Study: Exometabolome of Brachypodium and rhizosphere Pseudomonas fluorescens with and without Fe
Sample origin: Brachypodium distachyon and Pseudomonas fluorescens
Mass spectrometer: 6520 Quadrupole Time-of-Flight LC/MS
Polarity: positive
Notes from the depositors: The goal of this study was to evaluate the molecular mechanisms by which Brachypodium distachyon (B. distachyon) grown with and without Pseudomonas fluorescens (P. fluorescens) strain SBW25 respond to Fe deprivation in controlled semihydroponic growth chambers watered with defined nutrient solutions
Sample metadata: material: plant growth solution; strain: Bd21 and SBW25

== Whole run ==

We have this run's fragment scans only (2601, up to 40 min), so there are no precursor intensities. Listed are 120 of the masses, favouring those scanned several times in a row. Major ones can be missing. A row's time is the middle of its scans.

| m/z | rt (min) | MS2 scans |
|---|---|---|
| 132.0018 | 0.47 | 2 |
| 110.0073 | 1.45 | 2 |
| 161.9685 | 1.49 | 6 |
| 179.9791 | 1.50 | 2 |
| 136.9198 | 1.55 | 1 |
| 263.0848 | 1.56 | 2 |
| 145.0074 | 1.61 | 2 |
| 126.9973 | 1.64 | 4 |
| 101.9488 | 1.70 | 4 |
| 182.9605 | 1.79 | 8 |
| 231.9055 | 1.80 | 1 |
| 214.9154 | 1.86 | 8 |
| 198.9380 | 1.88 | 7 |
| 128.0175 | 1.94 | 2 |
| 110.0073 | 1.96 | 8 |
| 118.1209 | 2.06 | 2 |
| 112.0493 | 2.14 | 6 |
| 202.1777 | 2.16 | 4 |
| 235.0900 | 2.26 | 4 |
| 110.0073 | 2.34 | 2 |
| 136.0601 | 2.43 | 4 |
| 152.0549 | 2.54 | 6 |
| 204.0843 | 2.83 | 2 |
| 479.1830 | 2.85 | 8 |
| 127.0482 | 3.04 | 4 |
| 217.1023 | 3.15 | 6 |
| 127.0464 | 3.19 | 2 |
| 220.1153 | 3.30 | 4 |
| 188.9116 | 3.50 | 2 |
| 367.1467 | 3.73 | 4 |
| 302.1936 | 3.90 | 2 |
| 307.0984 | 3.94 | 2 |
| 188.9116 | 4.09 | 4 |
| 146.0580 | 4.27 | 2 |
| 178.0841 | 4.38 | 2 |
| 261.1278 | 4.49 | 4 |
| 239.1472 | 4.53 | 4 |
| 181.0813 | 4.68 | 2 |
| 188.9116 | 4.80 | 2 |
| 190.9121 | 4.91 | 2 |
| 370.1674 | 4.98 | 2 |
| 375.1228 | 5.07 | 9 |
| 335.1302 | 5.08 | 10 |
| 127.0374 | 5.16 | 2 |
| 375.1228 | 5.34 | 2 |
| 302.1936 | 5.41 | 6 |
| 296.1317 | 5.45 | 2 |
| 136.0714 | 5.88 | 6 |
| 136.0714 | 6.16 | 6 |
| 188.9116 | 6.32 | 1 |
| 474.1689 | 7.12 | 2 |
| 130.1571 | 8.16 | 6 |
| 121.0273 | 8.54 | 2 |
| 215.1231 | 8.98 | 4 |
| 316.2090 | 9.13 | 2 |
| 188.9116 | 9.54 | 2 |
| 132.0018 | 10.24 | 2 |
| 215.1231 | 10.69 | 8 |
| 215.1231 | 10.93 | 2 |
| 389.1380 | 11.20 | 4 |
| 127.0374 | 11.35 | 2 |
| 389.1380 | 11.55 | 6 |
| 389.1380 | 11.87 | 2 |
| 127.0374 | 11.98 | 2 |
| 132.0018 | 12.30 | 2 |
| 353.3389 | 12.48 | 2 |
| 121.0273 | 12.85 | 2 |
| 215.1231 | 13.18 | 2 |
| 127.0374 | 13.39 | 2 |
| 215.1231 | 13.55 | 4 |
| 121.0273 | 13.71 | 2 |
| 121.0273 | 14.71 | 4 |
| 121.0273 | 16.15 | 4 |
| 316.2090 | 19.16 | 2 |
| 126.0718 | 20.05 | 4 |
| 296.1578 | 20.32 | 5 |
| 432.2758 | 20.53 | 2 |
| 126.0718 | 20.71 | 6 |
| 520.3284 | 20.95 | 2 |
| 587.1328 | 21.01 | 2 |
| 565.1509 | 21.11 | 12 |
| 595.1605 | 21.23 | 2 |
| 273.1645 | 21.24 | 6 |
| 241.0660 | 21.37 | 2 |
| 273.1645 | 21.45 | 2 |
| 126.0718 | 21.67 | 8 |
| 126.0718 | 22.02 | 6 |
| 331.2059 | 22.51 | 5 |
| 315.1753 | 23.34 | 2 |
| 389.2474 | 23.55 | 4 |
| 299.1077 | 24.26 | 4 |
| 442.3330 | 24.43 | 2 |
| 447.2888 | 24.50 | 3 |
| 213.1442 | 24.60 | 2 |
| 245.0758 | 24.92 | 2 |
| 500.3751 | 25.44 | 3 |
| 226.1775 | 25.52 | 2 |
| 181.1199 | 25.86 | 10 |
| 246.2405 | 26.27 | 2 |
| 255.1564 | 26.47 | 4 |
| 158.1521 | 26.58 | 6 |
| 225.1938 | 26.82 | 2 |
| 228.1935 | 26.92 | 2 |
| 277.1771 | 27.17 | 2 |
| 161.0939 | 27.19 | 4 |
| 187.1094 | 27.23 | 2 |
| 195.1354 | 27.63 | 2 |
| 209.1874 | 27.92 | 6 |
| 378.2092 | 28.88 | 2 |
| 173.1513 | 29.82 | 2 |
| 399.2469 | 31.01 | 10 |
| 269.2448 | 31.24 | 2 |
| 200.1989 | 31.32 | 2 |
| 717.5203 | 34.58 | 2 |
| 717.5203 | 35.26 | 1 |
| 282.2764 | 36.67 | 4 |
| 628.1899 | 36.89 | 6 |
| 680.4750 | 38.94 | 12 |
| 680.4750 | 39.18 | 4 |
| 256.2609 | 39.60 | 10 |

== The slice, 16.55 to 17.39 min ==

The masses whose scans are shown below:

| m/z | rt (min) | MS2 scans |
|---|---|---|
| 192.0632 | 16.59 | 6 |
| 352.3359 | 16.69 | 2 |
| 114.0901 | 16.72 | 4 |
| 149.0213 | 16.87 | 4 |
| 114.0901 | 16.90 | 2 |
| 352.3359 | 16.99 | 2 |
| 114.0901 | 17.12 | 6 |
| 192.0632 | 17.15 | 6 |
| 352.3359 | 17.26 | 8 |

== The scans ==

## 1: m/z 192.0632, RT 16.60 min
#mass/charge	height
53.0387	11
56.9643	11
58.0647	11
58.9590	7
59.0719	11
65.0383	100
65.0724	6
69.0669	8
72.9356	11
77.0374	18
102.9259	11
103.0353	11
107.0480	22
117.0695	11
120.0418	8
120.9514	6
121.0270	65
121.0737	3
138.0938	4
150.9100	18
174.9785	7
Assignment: Tentative composition C10H10NO3+.
Peak formulas, by exact mass:
  53.0387 = C4H5+
  65.0383 = C5H5+
  77.0374 = C6H5+
  107.0480 = C7H7O+
  117.0695 = C9H9+
  121.0270 = C7H5O2+

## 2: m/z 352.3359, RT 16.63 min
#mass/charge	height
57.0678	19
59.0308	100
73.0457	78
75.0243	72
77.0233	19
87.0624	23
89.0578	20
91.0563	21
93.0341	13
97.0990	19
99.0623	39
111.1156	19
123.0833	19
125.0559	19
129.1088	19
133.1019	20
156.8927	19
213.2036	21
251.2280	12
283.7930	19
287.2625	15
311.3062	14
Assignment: Low-mass fragments fit 111.1156 C8H15+, 77.0233 C2H5O3+. Formula: undetermined. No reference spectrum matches.

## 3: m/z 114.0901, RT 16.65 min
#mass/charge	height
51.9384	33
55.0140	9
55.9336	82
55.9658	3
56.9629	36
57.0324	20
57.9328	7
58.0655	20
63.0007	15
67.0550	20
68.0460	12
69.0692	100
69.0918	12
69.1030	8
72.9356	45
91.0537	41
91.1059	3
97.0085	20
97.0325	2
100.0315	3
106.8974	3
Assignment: Ion C6H12NO+, likely [M+H]+ of C6H11NO; structure open. Some main peaks are unassigned, so the spectrum may be mixed.

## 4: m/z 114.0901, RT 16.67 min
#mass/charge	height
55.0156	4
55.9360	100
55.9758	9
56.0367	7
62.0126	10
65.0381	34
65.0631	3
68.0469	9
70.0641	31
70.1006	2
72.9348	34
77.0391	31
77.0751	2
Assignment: Ion C6H12NO+, likely [M+H]+ of C6H11NO; structure open. Some main peaks are unassigned, so the spectrum may be mixed.

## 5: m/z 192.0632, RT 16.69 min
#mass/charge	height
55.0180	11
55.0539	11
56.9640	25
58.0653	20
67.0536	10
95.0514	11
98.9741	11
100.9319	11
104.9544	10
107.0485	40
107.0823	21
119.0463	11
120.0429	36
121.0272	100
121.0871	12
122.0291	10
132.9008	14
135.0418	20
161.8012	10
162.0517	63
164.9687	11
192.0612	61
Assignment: Mass differences fit CH2O to 162.0517. Low-mass fragments fit 107.0485 C7H7O+, 67.0536 C5H7+, 58.0653 C3H8N+, 55.0539 C4H7+, 55.0180 C3H3O+. Formula: undetermined. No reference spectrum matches.

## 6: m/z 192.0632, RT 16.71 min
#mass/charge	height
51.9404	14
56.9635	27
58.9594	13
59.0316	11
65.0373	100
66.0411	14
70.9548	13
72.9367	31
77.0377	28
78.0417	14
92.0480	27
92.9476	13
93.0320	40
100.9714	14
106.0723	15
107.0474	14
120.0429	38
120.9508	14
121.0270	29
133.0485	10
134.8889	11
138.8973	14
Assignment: Ion C10H10NO3+, likely [M+H]+ of C10H9NO3; structure open. A better scan would help confirm this.
Peak formulas, by exact mass:
  65.0373 = C5H5+
  77.0377 = C6H5+
  92.0480 = C6H6N+
  93.0320 = C6H5O+
  107.0474 = C7H7O+
  120.0429 = C7H6NO+
  121.0270 = C7H5O2+

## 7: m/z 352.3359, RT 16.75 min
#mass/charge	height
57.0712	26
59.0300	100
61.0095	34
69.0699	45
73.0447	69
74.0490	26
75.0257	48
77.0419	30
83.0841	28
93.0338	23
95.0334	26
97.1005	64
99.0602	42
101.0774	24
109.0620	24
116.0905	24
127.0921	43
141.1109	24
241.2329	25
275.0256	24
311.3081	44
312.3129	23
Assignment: Low-mass fragments fit 97.1005 C7H13+, 95.0334 C3H3N4+, 83.0841 C6H11+, 69.0699 C5H9+. Formula: undetermined. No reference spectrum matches.

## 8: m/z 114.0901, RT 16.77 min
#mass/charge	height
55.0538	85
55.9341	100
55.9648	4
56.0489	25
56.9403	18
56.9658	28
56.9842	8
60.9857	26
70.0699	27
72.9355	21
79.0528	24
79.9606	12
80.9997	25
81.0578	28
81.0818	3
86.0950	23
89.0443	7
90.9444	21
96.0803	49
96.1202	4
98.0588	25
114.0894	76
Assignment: Ion C6H12NO+, likely [M+H]+ of C6H11NO; structure open.

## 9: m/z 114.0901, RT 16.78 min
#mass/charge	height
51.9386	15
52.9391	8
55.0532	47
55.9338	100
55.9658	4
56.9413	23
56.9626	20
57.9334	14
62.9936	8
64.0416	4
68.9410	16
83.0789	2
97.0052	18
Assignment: Tentative composition C6H12NO+. A better scan would help confirm this. Some main peaks are unassigned, so the spectrum may be mixed.

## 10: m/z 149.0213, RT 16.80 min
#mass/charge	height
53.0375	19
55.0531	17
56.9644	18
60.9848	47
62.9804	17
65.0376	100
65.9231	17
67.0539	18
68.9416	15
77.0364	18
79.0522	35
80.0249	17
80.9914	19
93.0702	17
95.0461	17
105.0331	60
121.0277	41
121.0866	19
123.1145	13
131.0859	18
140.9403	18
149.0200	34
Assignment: Tentative composition C8H5O3+. A better scan would help confirm this. Some main peaks are unassigned, so the spectrum may be mixed.

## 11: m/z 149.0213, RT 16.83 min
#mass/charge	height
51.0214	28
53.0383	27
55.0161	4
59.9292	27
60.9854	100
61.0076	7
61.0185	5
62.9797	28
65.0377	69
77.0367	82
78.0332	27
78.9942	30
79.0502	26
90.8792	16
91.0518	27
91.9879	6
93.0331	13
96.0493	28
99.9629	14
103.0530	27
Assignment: Composition C8H5O3+; not identified further. A better scan would help confirm this. Some main peaks are unassigned, so the spectrum may be mixed.

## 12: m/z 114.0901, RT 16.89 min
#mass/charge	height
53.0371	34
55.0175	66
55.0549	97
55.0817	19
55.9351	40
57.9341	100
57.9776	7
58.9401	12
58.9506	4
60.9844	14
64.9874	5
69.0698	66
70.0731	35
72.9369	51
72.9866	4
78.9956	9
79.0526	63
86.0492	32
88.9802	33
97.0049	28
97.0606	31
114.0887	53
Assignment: Mass differences fit H2O + NH3 to 79.0526, CH3NO to 69.0698, C3H9N to 55.0175. Low-mass fragments fit 69.0698 C5H9+, 55.0175 C3H3O+. Formula: undetermined. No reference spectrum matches.

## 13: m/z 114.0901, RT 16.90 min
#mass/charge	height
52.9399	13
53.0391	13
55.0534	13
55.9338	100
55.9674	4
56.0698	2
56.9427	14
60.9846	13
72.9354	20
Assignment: Reads as inorganic or metal-containing ion.

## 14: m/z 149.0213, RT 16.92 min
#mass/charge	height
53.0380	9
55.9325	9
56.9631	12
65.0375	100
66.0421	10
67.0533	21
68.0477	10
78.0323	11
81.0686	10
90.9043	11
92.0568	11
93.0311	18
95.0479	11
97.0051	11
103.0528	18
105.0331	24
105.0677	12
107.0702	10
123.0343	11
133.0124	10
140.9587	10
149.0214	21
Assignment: Composition C8H5O3+; not identified further. A better scan would help confirm this. Some main peaks are unassigned, so the spectrum may be mixed.

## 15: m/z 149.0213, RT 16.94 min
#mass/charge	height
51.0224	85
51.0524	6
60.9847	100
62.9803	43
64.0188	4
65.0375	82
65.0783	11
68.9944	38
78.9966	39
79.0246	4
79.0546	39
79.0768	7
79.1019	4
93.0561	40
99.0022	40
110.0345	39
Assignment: Tentative composition C8H5O3+. A better scan would help confirm this. Some main peaks are unassigned, so the spectrum may be mixed.

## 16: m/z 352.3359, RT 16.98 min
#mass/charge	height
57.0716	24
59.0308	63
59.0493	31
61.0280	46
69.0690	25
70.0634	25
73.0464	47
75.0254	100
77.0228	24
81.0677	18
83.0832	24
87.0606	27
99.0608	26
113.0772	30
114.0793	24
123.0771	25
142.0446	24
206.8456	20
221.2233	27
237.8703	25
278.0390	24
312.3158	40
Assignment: Low-mass fragments fit 77.0228 C2H5O3+, 69.0690 C5H9+, 61.0280 C2H5O2+, 59.0493 C3H7O+. Formula: undetermined. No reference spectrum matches.

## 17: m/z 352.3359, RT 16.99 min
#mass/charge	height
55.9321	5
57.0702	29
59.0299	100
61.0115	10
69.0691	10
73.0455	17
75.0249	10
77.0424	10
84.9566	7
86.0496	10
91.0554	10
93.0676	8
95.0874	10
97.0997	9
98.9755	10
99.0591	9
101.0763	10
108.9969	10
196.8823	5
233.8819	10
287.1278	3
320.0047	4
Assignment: Low-mass fragments fit 97.0997 C7H13+, 69.0691 C5H9+, 57.0702 C4H9+. Formula: undetermined. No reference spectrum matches.

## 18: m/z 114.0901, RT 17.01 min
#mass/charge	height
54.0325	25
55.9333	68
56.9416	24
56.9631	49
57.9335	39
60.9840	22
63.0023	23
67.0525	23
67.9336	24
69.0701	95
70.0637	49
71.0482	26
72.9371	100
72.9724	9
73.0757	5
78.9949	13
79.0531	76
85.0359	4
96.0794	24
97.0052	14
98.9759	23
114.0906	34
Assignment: Ion C6H12NO+, likely [M+H]+ of C6H11NO; structure open. Some main peaks are unassigned, so the spectrum may be mixed.

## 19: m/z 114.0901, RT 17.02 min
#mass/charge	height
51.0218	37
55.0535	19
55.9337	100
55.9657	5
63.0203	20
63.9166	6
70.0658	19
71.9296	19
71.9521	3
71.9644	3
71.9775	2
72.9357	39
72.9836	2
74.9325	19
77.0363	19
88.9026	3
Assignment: Tentative composition C6H12NO+. Some main peaks are unassigned, so the spectrum may be mixed.

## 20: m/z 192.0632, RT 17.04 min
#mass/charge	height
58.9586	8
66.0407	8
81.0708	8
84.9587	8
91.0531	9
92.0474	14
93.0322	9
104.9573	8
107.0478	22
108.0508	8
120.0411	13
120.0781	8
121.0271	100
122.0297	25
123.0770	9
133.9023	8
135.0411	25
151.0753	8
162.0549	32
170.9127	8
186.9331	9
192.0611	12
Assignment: Tentative composition C10H10NO3+. A better scan would help confirm this.
Peak formulas, by exact mass:
  91.0531 = C7H7+
  93.0322 = C6H5O+
  107.0478 = C7H7O+
  121.0271 = C7H5O2+

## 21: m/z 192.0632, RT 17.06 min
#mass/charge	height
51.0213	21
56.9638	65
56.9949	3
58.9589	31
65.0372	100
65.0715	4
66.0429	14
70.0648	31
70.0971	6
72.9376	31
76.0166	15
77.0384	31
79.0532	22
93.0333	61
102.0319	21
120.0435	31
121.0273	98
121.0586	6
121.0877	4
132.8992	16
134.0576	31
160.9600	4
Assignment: Tentative composition C10H10NO3+.
Peak formulas, by exact mass:
  65.0372 = C5H5+
  77.0384 = C6H5+
  79.0532 = C6H7+
  93.0333 = C6H5O+
  120.0435 = C7H6NO+
  121.0273 = C7H5O2+

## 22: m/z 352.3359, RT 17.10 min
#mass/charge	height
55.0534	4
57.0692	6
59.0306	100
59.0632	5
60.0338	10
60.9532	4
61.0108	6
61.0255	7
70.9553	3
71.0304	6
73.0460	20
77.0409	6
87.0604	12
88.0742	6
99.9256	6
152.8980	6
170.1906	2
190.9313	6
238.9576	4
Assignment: Low-mass fragments fit 88.0742 C4H10NO+, 57.0692 C4H9+. Formula: undetermined. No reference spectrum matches.

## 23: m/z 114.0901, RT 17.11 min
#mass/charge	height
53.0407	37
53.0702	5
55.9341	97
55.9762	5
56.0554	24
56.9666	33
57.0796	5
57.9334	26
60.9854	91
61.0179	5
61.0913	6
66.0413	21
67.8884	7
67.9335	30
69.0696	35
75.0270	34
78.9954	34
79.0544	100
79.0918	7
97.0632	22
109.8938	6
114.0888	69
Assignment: Mass differences fit NH3 to 97.0632, CH3NO to 69.0696. Low-mass fragments fit 69.0696 C5H9+. Formula: undetermined. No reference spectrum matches.

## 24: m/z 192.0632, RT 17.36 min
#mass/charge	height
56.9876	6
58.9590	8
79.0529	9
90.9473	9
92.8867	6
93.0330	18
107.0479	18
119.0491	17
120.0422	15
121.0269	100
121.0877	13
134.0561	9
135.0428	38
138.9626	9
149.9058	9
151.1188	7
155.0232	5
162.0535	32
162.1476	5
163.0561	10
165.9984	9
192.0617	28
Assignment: Ion C10H10NO3+, likely [M+H]+ of C10H9NO3; structure open. A better scan would help confirm this.
Peak formulas, by exact mass:
  79.0529 = C6H7+
  93.0330 = C6H5O+
  107.0479 = C7H7O+
  119.0491 = C8H7O+
  121.0269 = C7H5O2+
  135.0428 = C8H7O2+
  162.0535 = C9H8NO2+
  192.0617 = C10H10NO3+ (precursor)

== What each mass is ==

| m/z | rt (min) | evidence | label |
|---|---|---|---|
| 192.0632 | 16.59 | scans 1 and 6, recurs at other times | probably C10H9NO3 [M+H]+ (perhaps background, or a peak's tail) |
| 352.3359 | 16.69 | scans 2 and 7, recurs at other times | unknown (perhaps background, or a peak's tail) |
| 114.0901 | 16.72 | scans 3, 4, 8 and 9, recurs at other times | probably C6H11NO [M+H]+ (the spectrum may be mixed) (perhaps background, or a peak's tail) |
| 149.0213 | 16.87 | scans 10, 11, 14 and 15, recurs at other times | tentatively C8H5O3+ (the spectrum may be mixed) (perhaps background, or a peak's tail) |
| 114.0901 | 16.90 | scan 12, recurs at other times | unknown (perhaps background, or a peak's tail) |
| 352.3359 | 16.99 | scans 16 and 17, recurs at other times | unknown (perhaps background, or a peak's tail) |
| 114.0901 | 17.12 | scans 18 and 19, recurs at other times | probably C6H11NO [M+H]+ (the spectrum may be mixed) (perhaps background, or a peak's tail) |
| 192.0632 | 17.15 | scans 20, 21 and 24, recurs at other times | probably C10H9NO3 [M+H]+ (perhaps background, or a peak's tail) |
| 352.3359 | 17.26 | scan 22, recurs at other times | unknown (perhaps background, or a peak's tail) |